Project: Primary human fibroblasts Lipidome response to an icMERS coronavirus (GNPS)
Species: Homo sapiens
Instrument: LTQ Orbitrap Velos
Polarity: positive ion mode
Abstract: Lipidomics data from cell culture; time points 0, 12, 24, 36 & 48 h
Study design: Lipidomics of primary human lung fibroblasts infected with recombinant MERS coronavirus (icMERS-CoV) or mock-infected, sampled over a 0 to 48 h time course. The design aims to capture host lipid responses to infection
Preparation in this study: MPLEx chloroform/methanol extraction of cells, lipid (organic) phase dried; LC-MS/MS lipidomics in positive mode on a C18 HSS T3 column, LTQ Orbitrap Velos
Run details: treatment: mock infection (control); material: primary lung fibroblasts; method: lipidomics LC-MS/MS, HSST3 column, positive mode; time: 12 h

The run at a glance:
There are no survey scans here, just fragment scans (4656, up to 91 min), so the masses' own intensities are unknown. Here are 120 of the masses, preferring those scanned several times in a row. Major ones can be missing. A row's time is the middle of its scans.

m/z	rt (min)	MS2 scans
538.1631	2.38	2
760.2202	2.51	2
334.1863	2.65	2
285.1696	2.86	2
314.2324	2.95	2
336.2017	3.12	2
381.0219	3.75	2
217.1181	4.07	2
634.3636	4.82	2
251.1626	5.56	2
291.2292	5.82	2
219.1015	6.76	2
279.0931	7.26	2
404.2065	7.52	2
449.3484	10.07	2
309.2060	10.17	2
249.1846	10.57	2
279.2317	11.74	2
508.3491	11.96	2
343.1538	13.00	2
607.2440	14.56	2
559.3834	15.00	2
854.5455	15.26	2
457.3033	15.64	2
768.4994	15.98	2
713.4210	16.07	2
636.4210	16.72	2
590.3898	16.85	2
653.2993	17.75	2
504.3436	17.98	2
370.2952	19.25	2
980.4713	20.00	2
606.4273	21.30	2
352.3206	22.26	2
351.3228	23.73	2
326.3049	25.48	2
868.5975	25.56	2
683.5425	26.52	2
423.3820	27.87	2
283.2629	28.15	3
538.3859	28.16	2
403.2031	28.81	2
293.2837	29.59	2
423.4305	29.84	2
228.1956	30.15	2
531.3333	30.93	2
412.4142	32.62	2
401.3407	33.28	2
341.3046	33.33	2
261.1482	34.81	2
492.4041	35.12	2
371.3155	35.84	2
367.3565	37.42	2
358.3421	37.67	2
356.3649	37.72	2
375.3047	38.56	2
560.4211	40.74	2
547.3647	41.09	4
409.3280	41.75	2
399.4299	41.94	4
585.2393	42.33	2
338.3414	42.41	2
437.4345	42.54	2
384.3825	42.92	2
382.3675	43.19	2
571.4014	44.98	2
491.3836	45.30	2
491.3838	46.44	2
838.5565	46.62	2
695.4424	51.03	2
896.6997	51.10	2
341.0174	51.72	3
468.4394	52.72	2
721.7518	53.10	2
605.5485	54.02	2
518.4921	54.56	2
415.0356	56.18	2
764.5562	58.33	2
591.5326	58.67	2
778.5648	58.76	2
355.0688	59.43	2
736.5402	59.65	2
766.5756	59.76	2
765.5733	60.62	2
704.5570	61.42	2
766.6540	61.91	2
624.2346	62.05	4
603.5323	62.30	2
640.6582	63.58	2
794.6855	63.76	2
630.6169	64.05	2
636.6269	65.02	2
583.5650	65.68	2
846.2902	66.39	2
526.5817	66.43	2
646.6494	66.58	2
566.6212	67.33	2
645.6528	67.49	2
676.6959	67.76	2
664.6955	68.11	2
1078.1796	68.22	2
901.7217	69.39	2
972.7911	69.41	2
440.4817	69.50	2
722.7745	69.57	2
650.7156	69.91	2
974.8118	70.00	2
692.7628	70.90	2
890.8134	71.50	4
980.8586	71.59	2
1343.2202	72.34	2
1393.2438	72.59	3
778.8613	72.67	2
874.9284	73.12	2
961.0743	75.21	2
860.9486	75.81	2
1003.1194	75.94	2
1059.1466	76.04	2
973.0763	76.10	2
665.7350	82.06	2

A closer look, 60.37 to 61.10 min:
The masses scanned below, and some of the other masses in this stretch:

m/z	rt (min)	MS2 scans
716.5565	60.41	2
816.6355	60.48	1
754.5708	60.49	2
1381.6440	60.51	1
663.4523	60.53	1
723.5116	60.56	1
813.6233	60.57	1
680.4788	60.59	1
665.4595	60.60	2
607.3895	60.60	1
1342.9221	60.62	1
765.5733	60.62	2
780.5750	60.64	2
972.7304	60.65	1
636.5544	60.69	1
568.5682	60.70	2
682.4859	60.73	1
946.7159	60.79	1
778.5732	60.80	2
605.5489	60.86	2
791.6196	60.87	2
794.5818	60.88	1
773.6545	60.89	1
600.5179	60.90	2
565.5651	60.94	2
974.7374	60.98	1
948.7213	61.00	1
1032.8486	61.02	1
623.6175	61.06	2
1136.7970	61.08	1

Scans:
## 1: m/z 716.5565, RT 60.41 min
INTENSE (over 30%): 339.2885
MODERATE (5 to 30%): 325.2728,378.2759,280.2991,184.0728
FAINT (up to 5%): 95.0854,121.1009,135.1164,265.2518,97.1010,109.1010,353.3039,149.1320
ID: Ion C40H79NO7P+, likely [M+H]+ of C40H78NO7P; structure open. Estimated probability 0.99. Class: Glycerophospholipids.
Assigned peaks:
- 95.0854 C7H11+
- 121.1009 C9H13+
- 135.1164 C10H15+
- 184.0728 C5H15NO4P+
- 280.2991 C19H38N+
- 325.2728 C20H37O3+
- 339.2885 C21H39O3+

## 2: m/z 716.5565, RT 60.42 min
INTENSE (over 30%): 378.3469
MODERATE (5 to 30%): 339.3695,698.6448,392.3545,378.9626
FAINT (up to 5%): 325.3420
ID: Ion C40H79NO7P+, likely [M+H]+ of C40H78NO7P; structure open. Estimated probability 0.92. Class: Glycerophospholipids. A better scan would help confirm this.

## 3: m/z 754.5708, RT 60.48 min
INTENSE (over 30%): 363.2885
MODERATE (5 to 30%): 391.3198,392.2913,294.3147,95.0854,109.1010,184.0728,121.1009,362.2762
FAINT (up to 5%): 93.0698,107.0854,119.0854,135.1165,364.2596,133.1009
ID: Ion formula C43H81NO7P+; adduct and structure open. Estimated probability 1.00. Class: Glycerophospholipids.
Assigned peaks:
- 93.0698 C7H9+
- 95.0854 C7H11+
- 107.0854 C8H11+
- 109.1010 C8H13+
- 119.0854 C9H11+
- 121.1009 C9H13+
- 184.0728 C5H15NO4P+
- 294.3147 C20H40N+
- 363.2885 C23H39O3+
- 391.3198 C25H43O3+

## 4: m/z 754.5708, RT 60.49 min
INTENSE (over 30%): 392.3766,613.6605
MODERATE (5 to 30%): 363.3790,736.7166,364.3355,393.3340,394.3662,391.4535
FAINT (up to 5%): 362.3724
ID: Ion formula C43H81NO7P+; adduct and structure open. A better scan would help confirm this. Some main peaks are unassigned, so the spectrum may be mixed.

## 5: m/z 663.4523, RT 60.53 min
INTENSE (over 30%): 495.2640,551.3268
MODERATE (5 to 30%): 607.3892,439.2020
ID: Likely Tris(2,4-di-tert-butylphenyl)phosphate, CC(C)(C)c1ccc(OP(=O)(Oc2ccc(C(C)(C)C)cc2C(C)(C)C)Oc2ccc(C(C)(C)C)cc2C(C)(C)C)c(C(C)(C)C)c1 or a close isomer (C42H63O4P, [M+H]+). Estimated probability 0.75. Class: Organic phosphoric acids and derivatives.
Structure candidates for C42H63O4P [M+H]+, most likely first:
- Tris(2,4-di-tert-butylphenyl)phosphate, CC(C)(C)c1ccc(OP(=O)(Oc2ccc(C(C)(C)C)cc2C(C)(C)C)Oc2ccc(C(C)(C)C)cc2C(C)(C)C)c(C(C)(C)C)c1 (0.40)
- tris(3,5-ditert-butylphenyl) phosphate, CC(C)(C)c1cc(OP(=O)(Oc2cc(C(C)(C)C)cc(C(C)(C)C)c2)Oc2cc(C(C)(C)C)cc(C(C)(C)C)c2)cc(C(C)(C)C)c1 (0.04)
- none of these (0.56)
Assigned peaks:
- 439.2020 C26H32O4P+
- 495.2640 C30H40O4P+
- 551.3268 C34H48O4P+
- 607.3892 C38H56O4P+ (loss of C4H8)

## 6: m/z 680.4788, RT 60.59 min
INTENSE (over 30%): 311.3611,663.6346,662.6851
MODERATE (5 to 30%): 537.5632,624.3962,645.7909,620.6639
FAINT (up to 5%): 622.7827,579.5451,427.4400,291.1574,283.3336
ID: Tentative composition C42H67NO4P+. Another ion of the same compound would help confirm this. Some main peaks are unassigned, so the spectrum may be mixed.

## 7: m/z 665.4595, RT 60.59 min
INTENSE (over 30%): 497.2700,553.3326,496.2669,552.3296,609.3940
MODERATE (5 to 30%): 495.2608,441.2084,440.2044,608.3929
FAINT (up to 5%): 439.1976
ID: Tentative composition C42H64O4P+. The selected precursor is its M+2 isotope peak.

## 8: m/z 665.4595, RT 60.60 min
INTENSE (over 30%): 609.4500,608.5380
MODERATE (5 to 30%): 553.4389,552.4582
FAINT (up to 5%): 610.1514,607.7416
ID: Tentative composition C42H64O4P+. The selected precursor is its M+2 isotope peak.

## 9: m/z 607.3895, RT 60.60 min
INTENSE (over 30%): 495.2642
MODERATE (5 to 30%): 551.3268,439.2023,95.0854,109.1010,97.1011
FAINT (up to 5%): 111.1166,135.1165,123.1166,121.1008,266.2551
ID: Ion C38H56O4P+, likely [M+H]+ of C38H55O4P; structure open. Estimated probability 0.81.
Structure candidates for C38H55O4P [M+H]+, most likely first:
- CC(C)(C)c1ccc(OP(=O)(Oc2ccc(C(C)(C)C)cc2C(C)(C)C)Oc2ccc(C(C)(C)C)cc2C(C)(C)C)cc1 (in silico) (0.15)
- (2-tert-butylphenyl) bis(2,4-ditert-butylphenyl) phosphate, CC(C)(C)c1ccc(OP(=O)(Oc2ccccc2C(C)(C)C)Oc2ccc(C(C)(C)C)cc2C(C)(C)C)c(C(C)(C)C)c1 (0.06)
- none of these (0.79)
Assigned peaks:
- 95.0854 C7H11+
- 97.1011 C7H13+
- 109.1010 C8H13+
- 439.2023 C26H32O4P+
- 495.2642 C30H40O4P+
- 551.3268 C34H48O4P+ (loss of C4H8)

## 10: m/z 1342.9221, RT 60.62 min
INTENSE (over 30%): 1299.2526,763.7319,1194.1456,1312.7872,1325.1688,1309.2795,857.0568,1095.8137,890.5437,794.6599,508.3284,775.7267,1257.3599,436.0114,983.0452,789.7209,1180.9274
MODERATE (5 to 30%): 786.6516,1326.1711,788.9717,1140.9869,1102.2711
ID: Tentative composition C84H130NO8P2+. Another ion of the same compound would help confirm this. Some main peaks are unassigned, so the spectrum may be mixed.

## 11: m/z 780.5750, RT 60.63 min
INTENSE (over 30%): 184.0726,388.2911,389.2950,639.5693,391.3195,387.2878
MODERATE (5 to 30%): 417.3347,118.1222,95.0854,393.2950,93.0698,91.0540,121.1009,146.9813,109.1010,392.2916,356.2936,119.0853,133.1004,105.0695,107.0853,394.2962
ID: Small ions: 133.1004 C10H13+, 121.1009 C9H13+, 119.0853 C9H11+, 118.1222 C6H16NO+, 109.1010 C8H13+, 107.0853 C8H11+, 105.0695 C8H9+, 95.0854 C7H11+, 93.0698 C7H9+, 91.0540 C7H7+.

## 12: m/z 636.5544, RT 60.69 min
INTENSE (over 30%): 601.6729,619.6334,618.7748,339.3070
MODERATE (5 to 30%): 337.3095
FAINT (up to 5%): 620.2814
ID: Reads as inorganic or metal-containing ion. A better scan would help confirm this. Estimated probability 0.73.

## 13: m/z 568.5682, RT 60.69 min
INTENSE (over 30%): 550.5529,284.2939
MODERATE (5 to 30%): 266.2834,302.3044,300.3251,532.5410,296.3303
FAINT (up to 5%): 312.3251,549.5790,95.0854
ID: Reads as inorganic or metal-containing ion. A better scan would help confirm this. Estimated probability 0.78.

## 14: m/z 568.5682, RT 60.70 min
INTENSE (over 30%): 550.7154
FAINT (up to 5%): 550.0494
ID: Reads as inorganic or metal-containing ion. Estimated probability 0.80.

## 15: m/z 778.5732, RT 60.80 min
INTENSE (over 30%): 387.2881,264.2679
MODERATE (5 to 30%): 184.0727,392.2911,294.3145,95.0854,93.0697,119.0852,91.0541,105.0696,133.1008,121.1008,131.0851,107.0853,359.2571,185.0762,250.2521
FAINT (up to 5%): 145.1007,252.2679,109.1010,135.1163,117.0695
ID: Ion formula C45H81NO7P+; adduct and structure open. Estimated probability 0.99. Class: Glycerophospholipids.
Assigned peaks:
- 91.0541 C7H7+
- 93.0697 C7H9+
- 95.0854 C7H11+
- 105.0696 C8H9+
- 107.0853 C8H11+
- 109.1010 C8H13+
- 119.0852 C9H11+
- 121.1008 C9H13+
- 131.0851 C10H11+
- 133.1008 C10H13+
- 145.1007 C11H13+
- 184.0727 C5H15NO4P+
- 250.2521 C17H32N+
- 252.2679 C17H34N+
- 264.2679 C18H34N+
- 294.3145 C20H40N+
- 359.2571 C23H35O3+
- 387.2881 C25H39O3+

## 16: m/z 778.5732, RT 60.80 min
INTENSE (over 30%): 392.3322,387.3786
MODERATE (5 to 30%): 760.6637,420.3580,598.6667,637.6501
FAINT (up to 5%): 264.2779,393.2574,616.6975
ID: Ion formula C45H81NO7P+; adduct and structure open. Estimated probability 0.97. Class: Glycerophospholipids. A better scan would help confirm this.
Assigned peaks:
- 392.3322 C28H42N+

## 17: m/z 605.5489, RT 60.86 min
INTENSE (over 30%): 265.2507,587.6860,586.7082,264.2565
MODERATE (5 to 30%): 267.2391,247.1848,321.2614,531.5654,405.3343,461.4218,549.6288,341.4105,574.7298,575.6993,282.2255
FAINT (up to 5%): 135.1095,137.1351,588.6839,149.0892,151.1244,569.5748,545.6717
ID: Tentative composition C39H73O4+.

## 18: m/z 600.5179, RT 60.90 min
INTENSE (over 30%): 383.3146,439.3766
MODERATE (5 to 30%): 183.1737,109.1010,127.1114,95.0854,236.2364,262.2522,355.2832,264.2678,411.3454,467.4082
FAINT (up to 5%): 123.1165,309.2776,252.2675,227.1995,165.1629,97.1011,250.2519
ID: Lipid: TG 32:0 (C35H66O6, [M+NH4]+). Only the total of carbons and double bonds is known.
Assigned peaks:
- 95.0854 C7H11+
- 109.1010 C8H13+
- 123.1165 C9H15+
- 127.1114 C8H15O+
- 183.1737 C12H23O+
- 236.2364 C16H30N+
- 252.2675 C17H34N+
- 262.2522 C18H32N+
- 264.2678 C18H34N+
- 309.2776 C20H37O2+
- 355.2832 C21H39O4+
- 383.3146 C23H43O4+
- 411.3454 C25H47O4+
- 439.3766 C27H51O4+
- 467.4082 C29H55O4+

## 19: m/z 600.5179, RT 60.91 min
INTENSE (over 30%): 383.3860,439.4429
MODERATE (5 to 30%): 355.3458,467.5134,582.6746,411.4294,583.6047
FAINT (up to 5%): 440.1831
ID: Ion C35H70NO6+, likely [M+NH4]+ of C35H66O6; structure open. Estimated probability 0.93. Class: Glycerolipids. A better scan would help confirm this.
Assigned peaks:
- 383.3860 C25H51O2+

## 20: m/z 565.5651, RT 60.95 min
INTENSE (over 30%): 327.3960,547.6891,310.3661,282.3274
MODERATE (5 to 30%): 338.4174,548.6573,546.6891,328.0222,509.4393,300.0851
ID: Ion formula C36H73N2O2+; adduct and structure open. A better scan would help confirm this.

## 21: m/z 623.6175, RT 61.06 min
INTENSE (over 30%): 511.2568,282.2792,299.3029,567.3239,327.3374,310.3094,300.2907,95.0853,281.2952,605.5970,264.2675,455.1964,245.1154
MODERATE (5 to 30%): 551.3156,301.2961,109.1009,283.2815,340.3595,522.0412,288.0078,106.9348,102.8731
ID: Reads as inorganic or metal-containing ion. A better scan would help confirm this. Estimated probability 0.77.

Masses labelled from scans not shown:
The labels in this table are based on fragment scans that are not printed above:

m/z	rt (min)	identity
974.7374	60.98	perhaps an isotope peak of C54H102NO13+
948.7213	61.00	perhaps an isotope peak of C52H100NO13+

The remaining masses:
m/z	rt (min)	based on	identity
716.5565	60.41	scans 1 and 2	probably C40H78NO7P [M+H]+
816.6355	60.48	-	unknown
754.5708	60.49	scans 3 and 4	C43H81NO7P+
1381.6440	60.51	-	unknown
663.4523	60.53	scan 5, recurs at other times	likely Tris(2,4-di-tert-butylphenyl)phosphate or an isomer, C42H63O4P [M+H]+, usually a lab contaminant (perhaps background, or a peak's tail)
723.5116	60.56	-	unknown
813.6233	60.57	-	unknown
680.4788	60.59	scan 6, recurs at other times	tentatively C42H67NO4P+ (the spectrum may be mixed) (perhaps background, or a peak's tail)
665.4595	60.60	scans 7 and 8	perhaps an isotope peak of C42H64O4P+
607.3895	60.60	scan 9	probably C38H55O4P [M+H]+
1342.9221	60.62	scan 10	tentatively C84H130NO8P2+ (the spectrum may be mixed)
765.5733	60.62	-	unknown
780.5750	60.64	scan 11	unknown
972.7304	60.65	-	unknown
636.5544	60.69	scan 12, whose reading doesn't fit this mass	unknown
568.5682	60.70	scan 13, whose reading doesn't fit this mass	unknown
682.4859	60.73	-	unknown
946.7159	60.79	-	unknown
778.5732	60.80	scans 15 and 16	C45H81NO7P+
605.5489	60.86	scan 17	tentatively C39H73O4+
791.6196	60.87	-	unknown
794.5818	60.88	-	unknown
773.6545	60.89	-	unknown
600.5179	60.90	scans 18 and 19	TG 32:0, C35H66O6 [M+NH4]+
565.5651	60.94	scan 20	probably C36H73N2O2+
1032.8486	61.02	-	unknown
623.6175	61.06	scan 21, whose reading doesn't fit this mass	unknown
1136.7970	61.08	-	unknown